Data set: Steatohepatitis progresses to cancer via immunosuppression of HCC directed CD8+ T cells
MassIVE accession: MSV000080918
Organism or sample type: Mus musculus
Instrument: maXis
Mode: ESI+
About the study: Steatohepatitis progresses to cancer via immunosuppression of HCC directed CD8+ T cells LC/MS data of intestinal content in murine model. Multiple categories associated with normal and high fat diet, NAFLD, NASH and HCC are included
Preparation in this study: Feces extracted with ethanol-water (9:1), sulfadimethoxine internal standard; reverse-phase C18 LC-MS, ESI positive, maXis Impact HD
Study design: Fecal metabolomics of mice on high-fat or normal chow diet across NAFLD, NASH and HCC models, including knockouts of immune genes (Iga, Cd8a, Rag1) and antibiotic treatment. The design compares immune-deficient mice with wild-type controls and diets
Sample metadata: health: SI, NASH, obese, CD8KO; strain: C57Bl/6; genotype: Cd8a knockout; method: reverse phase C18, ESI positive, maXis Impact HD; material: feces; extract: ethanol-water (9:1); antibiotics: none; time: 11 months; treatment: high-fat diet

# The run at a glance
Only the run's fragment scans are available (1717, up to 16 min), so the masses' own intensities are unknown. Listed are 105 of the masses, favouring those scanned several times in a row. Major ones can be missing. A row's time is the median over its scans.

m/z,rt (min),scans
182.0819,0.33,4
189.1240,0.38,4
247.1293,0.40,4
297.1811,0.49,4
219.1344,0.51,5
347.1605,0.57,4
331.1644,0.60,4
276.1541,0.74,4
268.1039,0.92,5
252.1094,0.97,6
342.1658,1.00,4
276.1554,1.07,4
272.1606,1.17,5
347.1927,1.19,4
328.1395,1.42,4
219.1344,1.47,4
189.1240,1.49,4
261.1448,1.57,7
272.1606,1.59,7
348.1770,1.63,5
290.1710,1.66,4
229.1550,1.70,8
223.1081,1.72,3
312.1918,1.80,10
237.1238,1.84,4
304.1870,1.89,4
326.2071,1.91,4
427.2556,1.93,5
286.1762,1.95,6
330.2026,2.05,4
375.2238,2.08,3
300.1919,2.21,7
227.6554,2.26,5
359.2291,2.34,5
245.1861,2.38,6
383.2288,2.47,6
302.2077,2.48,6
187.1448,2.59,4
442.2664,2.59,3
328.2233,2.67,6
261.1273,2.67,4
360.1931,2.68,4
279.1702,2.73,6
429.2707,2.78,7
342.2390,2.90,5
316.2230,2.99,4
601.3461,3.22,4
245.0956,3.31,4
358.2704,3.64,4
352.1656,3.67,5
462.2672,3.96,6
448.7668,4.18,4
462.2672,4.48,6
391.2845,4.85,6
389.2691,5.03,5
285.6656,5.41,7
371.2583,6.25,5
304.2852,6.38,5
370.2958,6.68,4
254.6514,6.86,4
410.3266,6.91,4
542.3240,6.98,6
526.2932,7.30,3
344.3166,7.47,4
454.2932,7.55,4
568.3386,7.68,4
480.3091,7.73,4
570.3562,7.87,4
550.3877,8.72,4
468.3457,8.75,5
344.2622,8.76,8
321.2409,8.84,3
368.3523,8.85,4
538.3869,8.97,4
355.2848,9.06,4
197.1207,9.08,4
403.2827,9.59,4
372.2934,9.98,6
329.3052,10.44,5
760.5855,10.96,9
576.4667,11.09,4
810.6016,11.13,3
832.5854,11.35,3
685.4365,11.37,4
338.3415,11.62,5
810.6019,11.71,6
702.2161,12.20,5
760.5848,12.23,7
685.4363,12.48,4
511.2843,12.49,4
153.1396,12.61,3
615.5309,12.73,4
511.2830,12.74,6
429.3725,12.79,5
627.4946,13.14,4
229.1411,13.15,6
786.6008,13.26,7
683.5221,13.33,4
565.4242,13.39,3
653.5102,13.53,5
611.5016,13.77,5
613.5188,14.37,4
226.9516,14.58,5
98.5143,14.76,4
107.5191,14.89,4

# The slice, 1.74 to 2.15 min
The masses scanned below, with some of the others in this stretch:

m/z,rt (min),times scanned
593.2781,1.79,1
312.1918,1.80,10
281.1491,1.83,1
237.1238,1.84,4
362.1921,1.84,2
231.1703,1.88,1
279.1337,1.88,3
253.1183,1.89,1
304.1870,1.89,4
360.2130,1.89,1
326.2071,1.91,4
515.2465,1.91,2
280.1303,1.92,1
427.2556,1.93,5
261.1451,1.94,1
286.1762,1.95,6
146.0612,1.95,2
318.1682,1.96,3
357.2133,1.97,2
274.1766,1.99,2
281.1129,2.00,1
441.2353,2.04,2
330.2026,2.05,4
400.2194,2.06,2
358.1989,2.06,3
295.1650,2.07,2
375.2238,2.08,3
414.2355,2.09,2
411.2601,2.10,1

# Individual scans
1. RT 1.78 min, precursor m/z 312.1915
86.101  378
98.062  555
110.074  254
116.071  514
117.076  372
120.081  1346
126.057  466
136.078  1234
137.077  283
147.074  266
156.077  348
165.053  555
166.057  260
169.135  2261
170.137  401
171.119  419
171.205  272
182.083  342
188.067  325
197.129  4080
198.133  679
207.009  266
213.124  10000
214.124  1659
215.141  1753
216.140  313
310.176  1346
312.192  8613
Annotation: Tentatively Val-pro-pro, CC(C)C(N)C(=O)N1CCCC1C(=O)N1CCCC1C(=O)O or a related isomer (C15H25N3O4, [M+H]+). Likely class: Polypeptides.
Assigned peaks: m/z 116.071 C5H10NO2+; m/z 120.081 C8H10N+; m/z 197.129 C10H17N2O2+; m/z 213.124 C10H17N2O3+; m/z 214.124 C14H16NO+; m/z 215.141 C10H19N2O3+; m/z 312.192 C15H26N3O4+ (precursor)

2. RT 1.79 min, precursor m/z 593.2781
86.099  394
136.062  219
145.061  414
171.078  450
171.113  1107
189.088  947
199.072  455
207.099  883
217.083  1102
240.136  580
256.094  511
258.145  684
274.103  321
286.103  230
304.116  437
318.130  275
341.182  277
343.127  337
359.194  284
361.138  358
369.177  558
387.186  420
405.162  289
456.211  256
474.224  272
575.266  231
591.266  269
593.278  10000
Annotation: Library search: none. No confident formula. Fragments with one fitting formula: 136.062 C5H6N5+. Commonly read as 136.062 (protonated adenine), though other structures fit.

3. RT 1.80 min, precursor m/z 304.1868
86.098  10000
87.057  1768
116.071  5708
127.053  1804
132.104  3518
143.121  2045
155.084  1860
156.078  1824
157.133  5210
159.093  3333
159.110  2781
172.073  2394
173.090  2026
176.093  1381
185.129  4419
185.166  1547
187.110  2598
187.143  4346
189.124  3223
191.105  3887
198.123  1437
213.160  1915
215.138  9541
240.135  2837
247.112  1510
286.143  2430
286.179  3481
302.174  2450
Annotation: Likely formula C13H25N3O5 ([M+H]+, ion C13H26N3O5+).

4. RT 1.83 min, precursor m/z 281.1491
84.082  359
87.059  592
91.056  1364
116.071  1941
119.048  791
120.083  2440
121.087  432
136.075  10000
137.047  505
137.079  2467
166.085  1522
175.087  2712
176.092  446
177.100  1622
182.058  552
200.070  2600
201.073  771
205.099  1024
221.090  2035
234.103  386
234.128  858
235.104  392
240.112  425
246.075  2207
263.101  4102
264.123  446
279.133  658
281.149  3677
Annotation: Ion formula C14H21N2O4+; adduct and structure open. This scan alone may not settle the call.

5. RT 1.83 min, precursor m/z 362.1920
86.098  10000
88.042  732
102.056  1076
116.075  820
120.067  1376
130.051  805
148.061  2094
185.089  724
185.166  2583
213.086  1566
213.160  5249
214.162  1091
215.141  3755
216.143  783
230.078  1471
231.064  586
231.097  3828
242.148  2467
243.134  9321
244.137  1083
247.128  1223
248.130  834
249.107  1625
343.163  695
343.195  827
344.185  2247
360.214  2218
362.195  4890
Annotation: Likely formula C15H27N3O7 ([M+H]+, ion C15H28N3O7+).
Assigned peaks: m/z 102.056 C4H8NO2+; m/z 120.067 C4H10NO3+; m/z 130.051 C5H8NO3+; m/z 148.061 C5H10NO4+; m/z 185.166 C10H21N2O+; m/z 213.160 C11H21N2O2+; m/z 215.141 C10H19N2O3+; m/z 230.078 C8H12N3O5+; m/z 243.134 C11H19N2O4+; m/z 248.130 C14H18NO3+; m/z 362.195 C15H28N3O7+ (precursor)

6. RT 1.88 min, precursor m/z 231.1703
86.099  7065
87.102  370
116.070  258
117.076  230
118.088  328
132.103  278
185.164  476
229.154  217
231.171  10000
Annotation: Ion formula C11H23N2O3+; adduct and structure open. This scan alone may not settle the call.

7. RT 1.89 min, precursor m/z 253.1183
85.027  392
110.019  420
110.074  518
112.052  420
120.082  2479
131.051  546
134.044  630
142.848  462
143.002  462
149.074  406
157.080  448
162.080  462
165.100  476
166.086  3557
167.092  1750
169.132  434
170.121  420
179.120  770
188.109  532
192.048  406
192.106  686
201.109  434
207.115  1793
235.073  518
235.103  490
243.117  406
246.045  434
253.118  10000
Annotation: Likely formula C12H16N2O4 ([M+H]+, ion C12H17N2O4+).

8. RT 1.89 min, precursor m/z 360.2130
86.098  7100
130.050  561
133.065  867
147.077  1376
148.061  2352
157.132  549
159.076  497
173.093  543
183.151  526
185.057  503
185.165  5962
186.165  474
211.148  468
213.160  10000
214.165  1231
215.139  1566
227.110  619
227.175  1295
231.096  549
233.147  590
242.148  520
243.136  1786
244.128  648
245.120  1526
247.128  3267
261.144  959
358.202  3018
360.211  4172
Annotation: Likely formula C16H29N3O6 ([M+H]+, ion C16H30N3O6+).

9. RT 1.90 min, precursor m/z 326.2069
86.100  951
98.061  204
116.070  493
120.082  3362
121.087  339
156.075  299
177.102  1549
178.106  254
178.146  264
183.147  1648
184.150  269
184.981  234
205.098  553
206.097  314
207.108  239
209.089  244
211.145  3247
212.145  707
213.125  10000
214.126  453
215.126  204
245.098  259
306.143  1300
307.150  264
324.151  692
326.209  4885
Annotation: Likely formula C16H27N3O4 ([M+H]+, ion C16H28N3O4+). Likely class: Polypeptides.
Possible structures for C16H27N3O4 [M+H]+ (probability): Ile-Pro-Pro, CCC(C)C(N)C(=O)N1CCCC1C(=O)N1CCCC1C(=O)O 44%; Leu-Pro-Pro, CC(C)CC(N)C(=O)N1CCCC1C(=O)N1CCCC1C(=O)O 26%; not listed 30%
Assigned peaks: m/z 120.082 C8H10N+; m/z 177.102 C10H13N2O+; m/z 211.145 C11H19N2O2+; m/z 212.145 C15H18N+; m/z 213.125 C10H17N2O3+; m/z 326.209 C16H28N3O4+ (precursor)

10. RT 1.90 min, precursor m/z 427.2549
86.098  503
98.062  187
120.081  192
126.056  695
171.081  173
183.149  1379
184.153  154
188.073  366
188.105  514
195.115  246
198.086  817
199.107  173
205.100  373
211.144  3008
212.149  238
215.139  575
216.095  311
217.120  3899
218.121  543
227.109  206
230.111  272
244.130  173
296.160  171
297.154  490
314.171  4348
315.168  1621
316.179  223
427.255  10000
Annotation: Likely formula C20H34N4O6 ([M+H]+, ion C20H35N4O6+). Likely class: Polypeptides.
Possible structures for C20H34N4O6 [M+H]+ (probability): CCC(C)C(N)C(=O)N1CCCC1C(=O)N1CCCC1C(=O)NC(C(=O)O)C(C)O (in silico) 8%; CC(C)CC(N)C(=O)N1CCCC1C(=O)N1CCCC1C(=O)NC(C(=O)O)C(C)O (in silico) 6%; not listed 86%
Assigned peaks: m/z 120.081 C8H10N+; m/z 126.056 C6H8NO2+; m/z 188.105 C7H14N3O3+; m/z 195.115 C10H15N2O2+; m/z 215.139 C10H19N2O3+; m/z 217.120 C9H17N2O4+; m/z 227.109 C15H15O2+; m/z 314.171 C14H24N3O5+; m/z 315.168 C13H23N4O5+; m/z 427.255 C20H35N4O6+ (precursor)

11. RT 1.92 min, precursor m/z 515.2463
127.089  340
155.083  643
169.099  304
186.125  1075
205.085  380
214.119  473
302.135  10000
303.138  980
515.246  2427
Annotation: Likely formula C21H34N6O9 ([M+H]+, ion C21H35N6O9+). Likely class: Carboxylic acids and derivatives.
Possible structures for C21H34N6O9 [M+H]+ (probability): CC(C)C(NC(=O)C(N)CC(N)=O)C(=O)N1CCCC1C(=O)NCC(=O)NC(CCC(=O)O)C(=O)O (in silico) 21%; not listed 79%
Assigned peaks: m/z 155.083 C7H11N2O2+; m/z 186.125 C8H16N3O2+; m/z 214.119 C9H16N3O3+; m/z 302.135 C12H20N3O6+; m/z 515.246 C21H35N6O9+ (precursor)

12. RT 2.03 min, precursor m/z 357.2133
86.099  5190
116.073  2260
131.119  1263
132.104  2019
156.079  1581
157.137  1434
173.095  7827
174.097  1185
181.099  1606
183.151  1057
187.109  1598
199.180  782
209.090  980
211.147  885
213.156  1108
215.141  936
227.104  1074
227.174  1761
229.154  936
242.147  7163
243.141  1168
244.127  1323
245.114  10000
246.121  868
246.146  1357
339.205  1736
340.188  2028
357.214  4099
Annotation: Likely formula C16H28N4O5 ([M+H]+, ion C16H29N4O5+).
Assigned peaks: m/z 131.119 C6H15N2O+; m/z 173.095 C10H11N3+•; m/z 187.109 C8H15N2O3+; m/z 215.141 C10H19N2O3+; m/z 227.104 C10H15N2O4+; m/z 245.114 C10H17N2O5+; m/z 246.146 C10H20N3O4+; m/z 339.205 C16H27N4O4+; m/z 340.188 C16H26N3O5+; m/z 357.214 C16H29N4O5+ (precursor)

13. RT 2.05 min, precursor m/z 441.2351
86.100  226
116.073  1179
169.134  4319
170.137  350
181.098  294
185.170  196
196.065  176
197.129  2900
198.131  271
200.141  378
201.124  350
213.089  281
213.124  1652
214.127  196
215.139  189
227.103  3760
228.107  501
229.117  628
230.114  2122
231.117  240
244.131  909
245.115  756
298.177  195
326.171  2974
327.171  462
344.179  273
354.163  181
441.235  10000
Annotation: Likely formula C20H32N4O7 ([M+H]+, ion C20H33N4O7+).
Possible structures for C20H32N4O7 [M+H]+ (probability): CC(C)C(NC(=O)C1CCCN1)C(=O)NC(CCC(=O)O)C(=O)N1CCCC1C(=O)O (in silico) 14%; not listed 86%
Assigned peaks: m/z 169.134 C9H17N2O+; m/z 181.098 C9H13N2O2+; m/z 197.129 C10H17N2O2+; m/z 201.124 C9H17N2O3+; m/z 213.089 C9H13N2O4+; m/z 213.124 C10H17N2O3+; m/z 215.139 C10H19N2O3+; m/z 227.103 C10H15N2O4+; m/z 230.114 C9H16N3O4+; m/z 244.131 C10H18N3O4+; m/z 245.115 C10H17N2O5+; m/z 298.177 C14H24N3O4+; m/z 441.235 C20H33N4O7+ (precursor)

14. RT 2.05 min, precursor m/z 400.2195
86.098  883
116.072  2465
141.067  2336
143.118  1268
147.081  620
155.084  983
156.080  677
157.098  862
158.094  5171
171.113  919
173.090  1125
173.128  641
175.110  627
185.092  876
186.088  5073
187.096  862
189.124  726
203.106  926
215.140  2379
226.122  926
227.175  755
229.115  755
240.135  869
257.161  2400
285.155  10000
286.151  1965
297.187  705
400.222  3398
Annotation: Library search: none. No confident formula. Fragments with one fitting formula: 143.118 C7H15N2O+, 116.072 C5H10NO2+.

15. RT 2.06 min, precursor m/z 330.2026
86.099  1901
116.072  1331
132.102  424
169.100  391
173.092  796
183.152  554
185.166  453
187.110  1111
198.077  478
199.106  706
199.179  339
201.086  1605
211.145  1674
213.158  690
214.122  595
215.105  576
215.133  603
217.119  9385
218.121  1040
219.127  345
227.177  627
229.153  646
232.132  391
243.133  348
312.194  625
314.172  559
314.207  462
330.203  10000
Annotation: Likely formula C15H27N3O5 ([M+H]+, ion C15H28N3O5+). This scan alone may not settle the call.
Possible structures for C15H27N3O5 [M+H]+ (probability): Thr-Ile-Pro, CCC(C)C(NC(=O)C(N)C(C)O)C(=O)N1CCCC1C(=O)O 7%; Thr-Leu-Pro, CC(C)CC(NC(=O)C(N)C(C)O)C(=O)N1CCCC1C(=O)O 5%; Ile-Thr-Pro, CCC(C)C(N)C(=O)NC(C(=O)N1CCCC1C(=O)O)C(C)O 4%; Leu-Thr-Pro, CC(C)CC(N)C(=O)NC(C(=O)N1CCCC1C(=O)O)C(C)O 3%; not listed 81%
Assigned peaks: m/z 132.102 C6H14NO2+; m/z 173.092 C7H13N2O3+; m/z 185.166 C10H21N2O+; m/z 198.077 C9H12NO4+; m/z 211.145 C11H19N2O2+; m/z 217.119 C9H17N2O4+; m/z 227.177 C12H23N2O2+; m/z 312.194 C15H26N3O4+; m/z 314.172 C14H24N3O5+; m/z 330.203 C15H28N3O5+ (precursor)

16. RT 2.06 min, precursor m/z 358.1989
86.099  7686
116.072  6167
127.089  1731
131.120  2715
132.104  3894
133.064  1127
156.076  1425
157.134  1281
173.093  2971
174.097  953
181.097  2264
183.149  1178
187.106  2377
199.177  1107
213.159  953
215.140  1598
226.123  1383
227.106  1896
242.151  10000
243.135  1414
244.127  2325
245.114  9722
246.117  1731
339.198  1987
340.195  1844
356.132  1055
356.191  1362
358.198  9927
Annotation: Tentative composition C16H28N3O6+. This scan alone may not settle the call.
Possible structures for C16H27N3O6 [M+H]+ (probability): Pro-Glu-Ile, CCC(C)C(NC(=O)C(CCC(=O)O)NC(=O)C1CCCN1)C(=O)O 13%; not listed 87%
Assigned peaks: m/z 116.072 C5H10NO2+; m/z 133.064 C7H7N3+•; m/z 157.134 C8H17N2O+; m/z 173.093 C7H13N2O3+; m/z 181.097 C9H13N2O2+; m/z 215.140 C10H19N2O3+; m/z 226.123 C15H16NO+; m/z 227.106 C13H13N3O+•; m/z 242.151 C11H20N3O3+; m/z 243.135 C11H19N2O4+; m/z 245.114 C10H17N2O5+; m/z 358.198 C16H28N3O6+ (precursor)

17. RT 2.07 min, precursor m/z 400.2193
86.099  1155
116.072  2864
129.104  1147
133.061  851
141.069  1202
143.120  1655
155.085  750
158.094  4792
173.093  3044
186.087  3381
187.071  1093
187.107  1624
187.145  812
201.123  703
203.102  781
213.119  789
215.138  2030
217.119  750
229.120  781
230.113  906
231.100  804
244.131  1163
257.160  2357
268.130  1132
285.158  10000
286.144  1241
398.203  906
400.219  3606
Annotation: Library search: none. No confident formula. Fragments with one fitting formula: 173.093 C7H13N2O3+, 129.104 C6H13N2O+.

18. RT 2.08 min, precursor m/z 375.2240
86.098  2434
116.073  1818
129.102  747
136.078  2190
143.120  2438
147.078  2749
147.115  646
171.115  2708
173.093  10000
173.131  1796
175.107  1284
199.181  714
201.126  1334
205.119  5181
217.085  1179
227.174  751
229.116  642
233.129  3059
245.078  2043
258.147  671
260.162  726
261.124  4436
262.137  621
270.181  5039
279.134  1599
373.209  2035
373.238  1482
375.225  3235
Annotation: Tentative composition C16H31N4O6+. This ion alone may not settle the call.
Assigned peaks: m/z 129.102 C6H13N2O+; m/z 171.115 C8H15N2O2+; m/z 173.093 C7H13N2O3+; m/z 199.181 C11H23N2O+; m/z 205.119 C8H17N2O4+; m/z 229.116 C5H17N4O6+; m/z 233.129 C13H17N2O2+; m/z 245.078 C9H13N2O6+; m/z 260.162 C11H22N3O4+; m/z 261.124 C14H17N2O3+; m/z 270.181 C13H24N3O3+; m/z 279.134 C14H19N2O4+; m/z 375.225 C16H31N4O6+ (precursor)

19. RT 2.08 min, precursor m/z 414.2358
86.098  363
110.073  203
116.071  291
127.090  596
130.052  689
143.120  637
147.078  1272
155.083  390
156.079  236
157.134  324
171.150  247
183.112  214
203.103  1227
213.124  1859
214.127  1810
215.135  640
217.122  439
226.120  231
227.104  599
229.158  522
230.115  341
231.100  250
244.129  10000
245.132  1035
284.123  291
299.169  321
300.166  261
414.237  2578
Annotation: Ion formula C18H32N5O6+; adduct and structure open. This scan alone may not settle the call.

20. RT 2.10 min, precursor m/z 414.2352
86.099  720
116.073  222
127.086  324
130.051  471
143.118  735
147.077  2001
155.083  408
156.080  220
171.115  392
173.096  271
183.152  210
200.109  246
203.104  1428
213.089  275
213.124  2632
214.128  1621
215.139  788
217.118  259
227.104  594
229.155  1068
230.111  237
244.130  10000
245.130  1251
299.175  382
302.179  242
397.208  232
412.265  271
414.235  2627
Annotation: Likely formula C18H31N5O6 ([M+H]+, ion C18H32N5O6+).
Assigned peaks: m/z 130.051 C5H8NO3+; m/z 143.118 C7H15N2O+; m/z 147.077 C5H11N2O3+; m/z 155.083 C7H11N2O2+; m/z 203.104 C8H15N2O4+; m/z 213.124 C10H17N2O3+; m/z 215.139 C10H19N2O3+; m/z 227.104 C10H15N2O4+; m/z 229.155 C11H21N2O3+; m/z 244.130 C10H18N3O4+; m/z 414.235 C18H32N5O6+ (precursor)

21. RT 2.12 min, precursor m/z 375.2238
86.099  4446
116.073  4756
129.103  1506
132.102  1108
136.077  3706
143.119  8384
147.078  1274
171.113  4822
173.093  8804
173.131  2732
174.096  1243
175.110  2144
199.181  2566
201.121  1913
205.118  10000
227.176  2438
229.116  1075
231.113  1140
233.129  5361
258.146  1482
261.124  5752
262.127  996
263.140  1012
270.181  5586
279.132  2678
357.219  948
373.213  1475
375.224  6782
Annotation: Tentative composition C16H31N4O6+.
Assigned peaks: m/z 129.103 C6H13N2O+; m/z 132.102 C6H14NO2+; m/z 143.119 C7H15N2O+; m/z 147.078 C5H11N2O3+; m/z 171.113 C8H15N2O2+; m/z 173.093 C7H13N2O3+; m/z 199.181 C11H23N2O+; m/z 227.176 C12H23N2O2+; m/z 229.116 C5H17N4O6+; m/z 231.113 C13H15N2O2+; m/z 233.129 C13H17N2O2+; m/z 258.146 C11H20N3O4+; m/z 261.124 C14H17N2O3+; m/z 263.140 C14H19N2O3+; m/z 279.132 C9H19N4O6+; m/z 375.224 C16H31N4O6+ (precursor)

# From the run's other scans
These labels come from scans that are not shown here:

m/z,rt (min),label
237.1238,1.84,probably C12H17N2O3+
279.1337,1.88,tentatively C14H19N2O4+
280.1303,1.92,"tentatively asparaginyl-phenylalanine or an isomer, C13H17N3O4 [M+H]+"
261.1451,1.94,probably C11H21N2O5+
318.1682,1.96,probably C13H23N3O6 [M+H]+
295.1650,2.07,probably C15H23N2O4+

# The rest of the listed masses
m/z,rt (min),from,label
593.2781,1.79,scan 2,unknown
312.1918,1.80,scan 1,"tentatively Val-pro-pro or an isomer, C15H25N3O4 [M+H]+"
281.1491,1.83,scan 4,probably C14H21N2O4+
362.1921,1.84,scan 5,probably C15H27N3O7 [M+H]+
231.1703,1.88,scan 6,probably C11H23N2O3+
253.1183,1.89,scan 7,probably C12H16N2O4 [M+H]+
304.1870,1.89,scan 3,probably C13H25N3O5 [M+H]+
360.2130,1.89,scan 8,probably C16H29N3O6 [M+H]+
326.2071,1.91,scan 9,probably C16H27N3O4 [M+H]+
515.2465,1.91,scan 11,probably C21H34N6O9 [M+H]+
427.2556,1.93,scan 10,probably C20H34N4O6 [M+H]+
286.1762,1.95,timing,probably [M+H-H2O]+ of the molecule that gives 304.1870 (C13H25N3O5)
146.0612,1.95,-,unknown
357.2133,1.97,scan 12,probably C16H28N4O5 [M+H]+
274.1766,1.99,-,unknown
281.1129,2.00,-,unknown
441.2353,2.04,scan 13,probably C20H32N4O7 [M+H]+
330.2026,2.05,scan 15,probably C15H27N3O5 [M+H]+
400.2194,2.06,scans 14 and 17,unknown
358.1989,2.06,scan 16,tentatively C16H28N3O6+
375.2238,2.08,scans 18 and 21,tentatively C16H31N4O6+
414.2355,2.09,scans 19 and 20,probably C18H31N5O6 [M+H]+
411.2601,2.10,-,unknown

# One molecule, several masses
- At 1.89 min, 2 masses probably come from one molecule, C13H25N3O5: 304.1870 [M+H]+ and 286.1762 [M+H-H2O]+.